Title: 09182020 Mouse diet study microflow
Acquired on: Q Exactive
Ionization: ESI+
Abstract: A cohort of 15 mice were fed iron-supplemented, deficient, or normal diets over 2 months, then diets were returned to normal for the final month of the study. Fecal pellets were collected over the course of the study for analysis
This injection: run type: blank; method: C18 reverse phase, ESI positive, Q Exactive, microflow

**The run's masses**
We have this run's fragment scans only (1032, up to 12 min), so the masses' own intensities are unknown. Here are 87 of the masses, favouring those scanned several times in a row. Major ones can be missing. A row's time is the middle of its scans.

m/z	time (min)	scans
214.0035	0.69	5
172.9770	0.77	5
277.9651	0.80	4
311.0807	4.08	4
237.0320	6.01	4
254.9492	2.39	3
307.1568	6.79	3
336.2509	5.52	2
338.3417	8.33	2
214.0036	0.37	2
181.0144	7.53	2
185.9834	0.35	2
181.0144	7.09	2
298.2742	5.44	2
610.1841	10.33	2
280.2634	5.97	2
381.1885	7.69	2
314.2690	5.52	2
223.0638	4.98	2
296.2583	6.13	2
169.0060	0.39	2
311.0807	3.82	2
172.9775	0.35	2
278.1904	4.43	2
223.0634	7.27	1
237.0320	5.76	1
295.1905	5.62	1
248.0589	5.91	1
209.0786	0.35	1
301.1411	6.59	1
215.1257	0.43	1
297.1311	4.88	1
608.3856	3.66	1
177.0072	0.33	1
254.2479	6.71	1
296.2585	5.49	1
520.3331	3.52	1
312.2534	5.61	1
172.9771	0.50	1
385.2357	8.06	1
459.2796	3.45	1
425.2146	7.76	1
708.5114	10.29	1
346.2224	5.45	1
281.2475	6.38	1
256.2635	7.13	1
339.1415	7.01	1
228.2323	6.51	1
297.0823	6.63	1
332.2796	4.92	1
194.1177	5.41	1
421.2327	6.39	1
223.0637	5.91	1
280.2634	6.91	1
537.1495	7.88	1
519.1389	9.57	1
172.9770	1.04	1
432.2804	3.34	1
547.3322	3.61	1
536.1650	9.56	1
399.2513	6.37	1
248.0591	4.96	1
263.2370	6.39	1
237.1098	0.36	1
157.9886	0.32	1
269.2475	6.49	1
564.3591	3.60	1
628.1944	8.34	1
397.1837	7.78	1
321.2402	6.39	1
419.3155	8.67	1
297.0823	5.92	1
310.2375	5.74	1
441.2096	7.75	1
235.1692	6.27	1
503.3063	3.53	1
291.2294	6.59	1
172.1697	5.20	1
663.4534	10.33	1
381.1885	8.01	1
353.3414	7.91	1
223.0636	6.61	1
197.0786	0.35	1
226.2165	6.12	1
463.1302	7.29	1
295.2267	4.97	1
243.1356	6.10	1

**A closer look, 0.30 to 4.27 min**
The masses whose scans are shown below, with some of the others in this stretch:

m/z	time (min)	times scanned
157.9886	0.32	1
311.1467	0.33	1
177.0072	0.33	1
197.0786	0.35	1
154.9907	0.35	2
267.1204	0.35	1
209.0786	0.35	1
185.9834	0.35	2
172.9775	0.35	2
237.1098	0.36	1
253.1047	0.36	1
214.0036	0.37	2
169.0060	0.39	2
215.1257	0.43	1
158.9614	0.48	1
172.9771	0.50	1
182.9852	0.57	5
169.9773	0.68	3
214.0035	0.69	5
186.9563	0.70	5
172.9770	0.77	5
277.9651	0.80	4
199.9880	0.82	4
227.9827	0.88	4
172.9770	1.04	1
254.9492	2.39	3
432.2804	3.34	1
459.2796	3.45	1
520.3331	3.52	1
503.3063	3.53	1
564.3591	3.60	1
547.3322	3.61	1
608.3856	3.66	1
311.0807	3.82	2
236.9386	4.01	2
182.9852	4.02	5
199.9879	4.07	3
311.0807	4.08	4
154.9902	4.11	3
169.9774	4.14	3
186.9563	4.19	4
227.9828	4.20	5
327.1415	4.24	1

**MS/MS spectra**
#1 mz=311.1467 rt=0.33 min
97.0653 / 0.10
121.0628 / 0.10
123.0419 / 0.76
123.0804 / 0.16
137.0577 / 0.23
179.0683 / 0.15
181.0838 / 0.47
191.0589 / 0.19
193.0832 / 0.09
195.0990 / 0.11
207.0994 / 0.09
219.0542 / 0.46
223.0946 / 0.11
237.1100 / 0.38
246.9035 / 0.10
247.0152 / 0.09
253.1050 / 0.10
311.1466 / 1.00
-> Likely formula C14H24O6 ([M+Na]+, ion C14H24NaO6+).
Fragment ions: 97.0653 C6H9O+; 121.0628 C6H10NaO+; 137.0577 C6H10NaO2+; 179.0683 C8H12NaO3+; 181.0838 C8H14NaO3+; 195.0990 C9H16NaO3+; 207.0994 C10H16NaO3+; 223.0946 C10H16NaO4+; 237.1100 C11H18NaO4+; 253.1050 C11H18NaO5+; 311.1466 precursor

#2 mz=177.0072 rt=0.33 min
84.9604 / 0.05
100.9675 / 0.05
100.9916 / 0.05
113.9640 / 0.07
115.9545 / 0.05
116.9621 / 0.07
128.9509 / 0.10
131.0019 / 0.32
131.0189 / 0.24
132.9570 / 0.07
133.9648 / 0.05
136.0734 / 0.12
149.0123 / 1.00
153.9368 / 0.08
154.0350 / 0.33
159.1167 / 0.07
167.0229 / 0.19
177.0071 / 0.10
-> Neutral losses: CO to 149.0123, CH2O2 to 131.0019. No confident formula. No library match.

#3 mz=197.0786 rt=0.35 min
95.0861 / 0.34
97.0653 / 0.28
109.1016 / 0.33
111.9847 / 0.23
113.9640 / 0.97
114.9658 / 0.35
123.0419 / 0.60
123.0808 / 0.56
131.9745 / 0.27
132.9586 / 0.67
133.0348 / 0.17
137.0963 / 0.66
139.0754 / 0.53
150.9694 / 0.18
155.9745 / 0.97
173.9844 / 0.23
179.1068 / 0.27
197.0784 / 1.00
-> Composition C8H14NaO4+; not identified further. This scan alone may not settle the call. Some main peaks are unassigned, so the spectrum may be mixed.

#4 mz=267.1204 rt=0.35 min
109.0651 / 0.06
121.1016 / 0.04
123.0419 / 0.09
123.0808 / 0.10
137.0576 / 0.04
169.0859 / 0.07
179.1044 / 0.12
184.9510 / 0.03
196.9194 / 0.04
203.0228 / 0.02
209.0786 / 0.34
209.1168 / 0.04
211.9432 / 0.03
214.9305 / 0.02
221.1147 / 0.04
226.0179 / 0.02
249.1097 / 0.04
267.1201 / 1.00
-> Likely formula C12H20O5 ([M+Na]+, ion C12H20NaO5+).
Fragment ions: 109.0651 C7H9O+; 121.1016 C9H13+; 137.0576 C6H10NaO2+; 169.0859 C9H13O3+; 179.1044 C9H16NaO2+; 209.0786 C9H14NaO4+; 221.1147 C11H18NaO3+; 249.1097 C12H18NaO4+; 267.1201 precursor

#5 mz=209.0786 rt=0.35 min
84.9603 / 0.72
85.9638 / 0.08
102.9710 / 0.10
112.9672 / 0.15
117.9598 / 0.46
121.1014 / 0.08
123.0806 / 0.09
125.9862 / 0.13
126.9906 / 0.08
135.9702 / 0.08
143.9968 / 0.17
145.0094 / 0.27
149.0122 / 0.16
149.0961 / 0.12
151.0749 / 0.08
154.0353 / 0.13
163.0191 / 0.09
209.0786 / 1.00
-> Tentative composition C9H14NaO4+. The call may need more than this one scan. Some main peaks are unassigned, so the spectrum may be mixed.

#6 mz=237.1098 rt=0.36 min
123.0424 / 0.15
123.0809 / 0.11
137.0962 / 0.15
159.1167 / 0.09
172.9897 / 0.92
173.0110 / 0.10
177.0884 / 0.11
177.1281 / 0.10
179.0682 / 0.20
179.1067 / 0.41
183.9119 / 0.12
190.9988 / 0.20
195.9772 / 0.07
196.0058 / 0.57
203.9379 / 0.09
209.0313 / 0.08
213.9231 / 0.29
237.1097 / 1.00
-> Tentative composition C11H18NaO4+. May be an in-source fragment. Some main peaks are unassigned, so the spectrum may be mixed.

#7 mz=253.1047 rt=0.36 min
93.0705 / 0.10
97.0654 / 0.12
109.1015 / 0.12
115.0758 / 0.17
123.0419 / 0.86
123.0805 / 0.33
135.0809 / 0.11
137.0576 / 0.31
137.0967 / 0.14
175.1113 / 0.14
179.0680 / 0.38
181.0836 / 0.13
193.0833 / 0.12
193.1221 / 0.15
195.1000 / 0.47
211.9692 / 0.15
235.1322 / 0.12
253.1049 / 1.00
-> Tentative composition C11H18NaO5+.
Fragment ions: 93.0705 C7H9+; 97.0654 C6H9O+; 109.1015 C8H13+; 115.0758 C6H11O2+; 135.0809 C9H11O+; 137.0576 C6H10NaO2+; 137.0967 C9H13O+; 179.0680 C8H12NaO3+; 181.0836 C8H14NaO3+; 193.0833 C9H14NaO3+; 195.1000 C9H16NaO3+; 253.1049 precursor

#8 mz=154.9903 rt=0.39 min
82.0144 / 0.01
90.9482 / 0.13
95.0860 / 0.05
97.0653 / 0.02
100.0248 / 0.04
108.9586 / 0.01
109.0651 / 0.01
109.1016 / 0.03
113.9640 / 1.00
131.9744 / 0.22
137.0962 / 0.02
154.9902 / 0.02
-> Reads as iron adduct ion (FeC4H7N2O+).

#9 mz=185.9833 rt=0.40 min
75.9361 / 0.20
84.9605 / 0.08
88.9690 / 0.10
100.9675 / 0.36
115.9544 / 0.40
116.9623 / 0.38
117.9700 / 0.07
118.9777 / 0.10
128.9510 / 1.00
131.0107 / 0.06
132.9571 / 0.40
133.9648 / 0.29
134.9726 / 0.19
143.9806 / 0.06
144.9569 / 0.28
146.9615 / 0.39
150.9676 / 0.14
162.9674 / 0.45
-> Likely inorganic or metal-containing ion.

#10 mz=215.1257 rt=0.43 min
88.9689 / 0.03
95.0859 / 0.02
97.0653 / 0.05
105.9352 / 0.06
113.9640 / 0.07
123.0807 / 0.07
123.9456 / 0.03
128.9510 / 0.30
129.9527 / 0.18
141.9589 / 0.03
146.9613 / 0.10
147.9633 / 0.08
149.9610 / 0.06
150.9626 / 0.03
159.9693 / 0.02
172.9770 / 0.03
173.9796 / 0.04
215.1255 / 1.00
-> No confident formula. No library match.

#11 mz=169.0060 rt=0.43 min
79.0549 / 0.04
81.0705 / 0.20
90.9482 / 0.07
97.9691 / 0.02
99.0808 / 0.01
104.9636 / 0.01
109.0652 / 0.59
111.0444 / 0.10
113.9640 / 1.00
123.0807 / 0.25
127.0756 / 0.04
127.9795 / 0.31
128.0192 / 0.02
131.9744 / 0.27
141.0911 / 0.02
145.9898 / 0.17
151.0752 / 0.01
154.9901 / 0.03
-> Reads as iron adduct ion (FeC5H9N2O+).

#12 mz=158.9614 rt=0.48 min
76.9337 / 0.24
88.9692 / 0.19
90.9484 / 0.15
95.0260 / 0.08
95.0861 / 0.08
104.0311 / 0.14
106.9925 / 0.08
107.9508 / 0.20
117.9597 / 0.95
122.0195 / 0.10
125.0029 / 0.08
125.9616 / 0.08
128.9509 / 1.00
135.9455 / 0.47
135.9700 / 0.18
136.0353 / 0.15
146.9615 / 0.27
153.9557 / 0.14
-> Likely salt cluster ion.

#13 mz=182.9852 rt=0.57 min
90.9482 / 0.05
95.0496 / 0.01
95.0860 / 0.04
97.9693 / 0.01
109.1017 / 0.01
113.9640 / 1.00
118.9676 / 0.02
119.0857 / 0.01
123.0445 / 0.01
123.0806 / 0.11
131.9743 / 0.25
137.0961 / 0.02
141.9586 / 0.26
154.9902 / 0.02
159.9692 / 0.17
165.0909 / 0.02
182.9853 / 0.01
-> Likely inorganic or metal-containing ion.

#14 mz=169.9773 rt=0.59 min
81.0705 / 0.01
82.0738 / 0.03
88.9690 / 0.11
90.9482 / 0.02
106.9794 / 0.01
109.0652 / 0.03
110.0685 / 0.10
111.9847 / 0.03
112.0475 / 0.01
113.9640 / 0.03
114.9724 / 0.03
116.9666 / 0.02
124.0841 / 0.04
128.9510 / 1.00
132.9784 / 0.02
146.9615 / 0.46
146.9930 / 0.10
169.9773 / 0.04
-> Likely inorganic or metal-containing ion.

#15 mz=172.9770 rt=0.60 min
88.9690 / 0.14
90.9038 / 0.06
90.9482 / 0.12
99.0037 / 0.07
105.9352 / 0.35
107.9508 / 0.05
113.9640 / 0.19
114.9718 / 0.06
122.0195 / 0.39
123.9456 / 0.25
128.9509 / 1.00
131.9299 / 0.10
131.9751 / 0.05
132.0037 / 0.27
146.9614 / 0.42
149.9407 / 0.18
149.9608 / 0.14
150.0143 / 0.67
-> Likely inorganic or metal-containing ion.

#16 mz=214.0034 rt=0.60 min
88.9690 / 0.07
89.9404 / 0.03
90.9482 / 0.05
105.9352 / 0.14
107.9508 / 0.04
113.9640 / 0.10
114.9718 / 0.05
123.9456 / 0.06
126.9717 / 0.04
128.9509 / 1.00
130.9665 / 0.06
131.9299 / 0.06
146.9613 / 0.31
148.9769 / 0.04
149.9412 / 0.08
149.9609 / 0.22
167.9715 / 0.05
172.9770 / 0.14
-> Likely inorganic or metal-containing ion.

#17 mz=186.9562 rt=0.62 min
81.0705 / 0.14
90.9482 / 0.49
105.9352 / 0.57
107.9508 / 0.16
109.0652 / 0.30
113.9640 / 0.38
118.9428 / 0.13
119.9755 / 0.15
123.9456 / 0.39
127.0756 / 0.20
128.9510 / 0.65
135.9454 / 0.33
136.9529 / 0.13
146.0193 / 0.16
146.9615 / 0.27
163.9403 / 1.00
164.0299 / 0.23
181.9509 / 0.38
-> Likely inorganic or metal-containing ion.

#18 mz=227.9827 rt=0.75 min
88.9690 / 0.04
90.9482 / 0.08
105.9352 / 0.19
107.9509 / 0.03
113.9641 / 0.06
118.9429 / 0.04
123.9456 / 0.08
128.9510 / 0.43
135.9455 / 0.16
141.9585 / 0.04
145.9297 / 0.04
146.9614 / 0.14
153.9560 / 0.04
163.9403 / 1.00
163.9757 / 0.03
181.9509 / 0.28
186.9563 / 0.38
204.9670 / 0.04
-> Likely inorganic or metal-containing ion.

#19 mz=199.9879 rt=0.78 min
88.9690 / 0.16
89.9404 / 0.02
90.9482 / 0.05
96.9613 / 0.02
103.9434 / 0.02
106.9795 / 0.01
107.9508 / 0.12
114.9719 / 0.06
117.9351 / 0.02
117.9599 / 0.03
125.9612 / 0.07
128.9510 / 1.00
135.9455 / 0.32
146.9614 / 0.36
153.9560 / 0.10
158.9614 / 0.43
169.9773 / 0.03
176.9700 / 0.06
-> Likely inorganic or metal-containing ion.

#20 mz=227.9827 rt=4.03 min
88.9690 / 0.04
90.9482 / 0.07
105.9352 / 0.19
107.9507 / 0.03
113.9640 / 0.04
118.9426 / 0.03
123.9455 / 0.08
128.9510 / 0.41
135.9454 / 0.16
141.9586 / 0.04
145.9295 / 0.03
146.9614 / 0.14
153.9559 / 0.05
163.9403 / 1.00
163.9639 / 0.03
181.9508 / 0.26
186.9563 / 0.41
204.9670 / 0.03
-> Likely inorganic or metal-containing ion.

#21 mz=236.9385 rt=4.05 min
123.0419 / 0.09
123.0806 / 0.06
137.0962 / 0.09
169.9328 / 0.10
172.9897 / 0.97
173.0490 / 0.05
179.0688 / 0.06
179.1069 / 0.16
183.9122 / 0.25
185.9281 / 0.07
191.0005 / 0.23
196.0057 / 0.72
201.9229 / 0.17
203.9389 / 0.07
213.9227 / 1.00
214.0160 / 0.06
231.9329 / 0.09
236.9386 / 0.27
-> Reads as iron adduct ion (FeC4H7NO5S+).

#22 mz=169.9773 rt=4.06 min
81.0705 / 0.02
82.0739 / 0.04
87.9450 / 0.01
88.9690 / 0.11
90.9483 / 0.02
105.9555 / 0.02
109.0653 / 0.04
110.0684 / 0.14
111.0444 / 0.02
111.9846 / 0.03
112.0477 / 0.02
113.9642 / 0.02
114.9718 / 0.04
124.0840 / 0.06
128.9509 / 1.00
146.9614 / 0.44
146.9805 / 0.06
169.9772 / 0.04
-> Likely inorganic or metal-containing ion.

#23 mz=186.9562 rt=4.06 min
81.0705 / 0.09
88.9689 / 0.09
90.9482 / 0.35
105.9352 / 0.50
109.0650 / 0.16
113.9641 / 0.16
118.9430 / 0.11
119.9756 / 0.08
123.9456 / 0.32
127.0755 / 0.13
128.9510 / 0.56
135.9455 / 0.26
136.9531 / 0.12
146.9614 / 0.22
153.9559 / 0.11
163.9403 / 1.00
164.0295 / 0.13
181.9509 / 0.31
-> Likely inorganic or metal-containing ion.

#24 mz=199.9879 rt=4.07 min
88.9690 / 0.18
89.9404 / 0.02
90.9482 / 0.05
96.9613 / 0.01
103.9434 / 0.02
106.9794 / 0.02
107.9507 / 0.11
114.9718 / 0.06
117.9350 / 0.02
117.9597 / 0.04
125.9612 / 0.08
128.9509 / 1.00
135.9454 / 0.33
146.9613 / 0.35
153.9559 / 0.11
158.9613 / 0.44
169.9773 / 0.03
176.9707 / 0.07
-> Likely inorganic or metal-containing ion.

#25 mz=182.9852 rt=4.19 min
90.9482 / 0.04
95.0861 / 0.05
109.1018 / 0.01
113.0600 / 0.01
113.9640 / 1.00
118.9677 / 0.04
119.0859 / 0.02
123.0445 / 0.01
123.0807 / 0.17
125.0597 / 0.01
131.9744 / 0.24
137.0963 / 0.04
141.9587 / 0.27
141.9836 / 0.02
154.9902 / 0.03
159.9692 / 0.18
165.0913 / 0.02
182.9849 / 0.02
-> Likely inorganic or metal-containing ion. This scan alone may not settle the call.

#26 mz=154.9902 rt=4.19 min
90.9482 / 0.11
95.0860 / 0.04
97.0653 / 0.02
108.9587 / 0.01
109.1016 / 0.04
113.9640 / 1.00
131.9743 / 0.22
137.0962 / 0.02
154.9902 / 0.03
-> Reads as iron adduct ion (FeC4H7N2O+).

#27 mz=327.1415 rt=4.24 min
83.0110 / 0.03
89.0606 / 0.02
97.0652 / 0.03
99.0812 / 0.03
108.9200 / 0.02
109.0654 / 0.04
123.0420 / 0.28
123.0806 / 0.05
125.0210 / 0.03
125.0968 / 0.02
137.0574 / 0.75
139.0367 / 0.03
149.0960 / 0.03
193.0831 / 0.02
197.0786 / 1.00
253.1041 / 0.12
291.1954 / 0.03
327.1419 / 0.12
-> Likely formula C14H24O7 ([M+Na]+, ion C14H24NaO7+).
Fragment ions: 137.0574 C6H10NaO2+; 197.0786 C8H14NaO4+; 327.1419 precursor

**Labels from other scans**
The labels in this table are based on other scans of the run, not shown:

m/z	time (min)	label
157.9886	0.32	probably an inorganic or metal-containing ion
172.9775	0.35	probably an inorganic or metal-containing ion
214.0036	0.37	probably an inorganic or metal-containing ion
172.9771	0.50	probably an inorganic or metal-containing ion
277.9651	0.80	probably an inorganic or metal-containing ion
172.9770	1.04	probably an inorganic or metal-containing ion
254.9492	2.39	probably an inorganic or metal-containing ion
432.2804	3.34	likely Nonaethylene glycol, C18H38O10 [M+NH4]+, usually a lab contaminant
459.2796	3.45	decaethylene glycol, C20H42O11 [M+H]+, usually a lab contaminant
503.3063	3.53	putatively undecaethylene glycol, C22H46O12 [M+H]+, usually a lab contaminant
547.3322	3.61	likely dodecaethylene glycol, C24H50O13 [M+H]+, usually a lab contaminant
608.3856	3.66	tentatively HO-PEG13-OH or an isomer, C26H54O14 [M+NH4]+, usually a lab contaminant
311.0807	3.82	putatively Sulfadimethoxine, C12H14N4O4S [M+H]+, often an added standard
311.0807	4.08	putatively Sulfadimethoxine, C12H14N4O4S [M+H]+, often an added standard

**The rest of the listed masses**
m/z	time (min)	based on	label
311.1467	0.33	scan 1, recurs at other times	probably C14H24O6 [M+Na]+ (perhaps background, or a peak's tail)
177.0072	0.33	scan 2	not assigned
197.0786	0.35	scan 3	probably C8H14NaO4+ (the spectrum may be mixed)
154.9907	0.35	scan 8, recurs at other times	probably an iron adduct ion (perhaps background, or a peak's tail)
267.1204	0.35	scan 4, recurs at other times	probably C12H20O5 [M+Na]+ (perhaps background, or a peak's tail)
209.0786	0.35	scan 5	tentatively C9H14NaO4+ (the spectrum may be mixed)
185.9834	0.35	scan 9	probably an inorganic or metal-containing ion
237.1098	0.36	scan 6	tentatively C11H18NaO4+ (the spectrum may be mixed)
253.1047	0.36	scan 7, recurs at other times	tentatively C11H18NaO5+ (perhaps background, or a peak's tail)
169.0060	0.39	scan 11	probably an iron adduct ion
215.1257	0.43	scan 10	not assigned
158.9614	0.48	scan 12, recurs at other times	probably a salt cluster ion (perhaps background, or a peak's tail)
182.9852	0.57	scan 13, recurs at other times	probably an inorganic or metal-containing ion (perhaps background, or a peak's tail)
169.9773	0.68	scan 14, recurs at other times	probably an inorganic or metal-containing ion (perhaps background, or a peak's tail)
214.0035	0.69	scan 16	probably an inorganic or metal-containing ion
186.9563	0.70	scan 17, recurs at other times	probably an inorganic or metal-containing ion (perhaps background, or a peak's tail)
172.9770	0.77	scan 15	probably an inorganic or metal-containing ion
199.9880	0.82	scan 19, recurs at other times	probably an inorganic or metal-containing ion (perhaps background, or a peak's tail)
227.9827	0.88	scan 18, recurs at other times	probably an inorganic or metal-containing ion (perhaps background, or a peak's tail)
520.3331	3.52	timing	probably [M+NH4]+ of the molecule that gives 503.3063 (putatively undecaethylene glycol), usually a lab contaminant
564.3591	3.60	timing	probably [M+NH4]+ of the molecule that gives 547.3322 (likely dodecaethylene glycol), usually a lab contaminant
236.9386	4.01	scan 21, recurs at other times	probably an iron adduct ion (perhaps background, or a peak's tail)
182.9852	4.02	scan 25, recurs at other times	probably an inorganic or metal-containing ion (perhaps background, or a peak's tail)
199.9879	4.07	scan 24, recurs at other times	probably an inorganic or metal-containing ion (perhaps background, or a peak's tail)
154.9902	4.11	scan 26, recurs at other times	probably an iron adduct ion (perhaps background, or a peak's tail)
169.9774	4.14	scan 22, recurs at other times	probably an inorganic or metal-containing ion (perhaps background, or a peak's tail)
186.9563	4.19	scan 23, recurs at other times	probably an inorganic or metal-containing ion (perhaps background, or a peak's tail)
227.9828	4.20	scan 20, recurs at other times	probably an inorganic or metal-containing ion (perhaps background, or a peak's tail)
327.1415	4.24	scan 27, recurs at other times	probably C14H24O7 [M+Na]+ (perhaps background, or a peak's tail)

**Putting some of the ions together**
- At 3.53 min, 2 masses probably come from one molecule, putatively undecaethylene glycol (C22H46O12), usually a lab contaminant: 503.3063 [M+H]+ and 520.3331 [M+NH4]+.
- At 3.61 min, 2 masses probably come from one molecule, likely dodecaethylene glycol (C24H50O13), usually a lab contaminant: 547.3322 [M+H]+ and 564.3591 [M+NH4]+.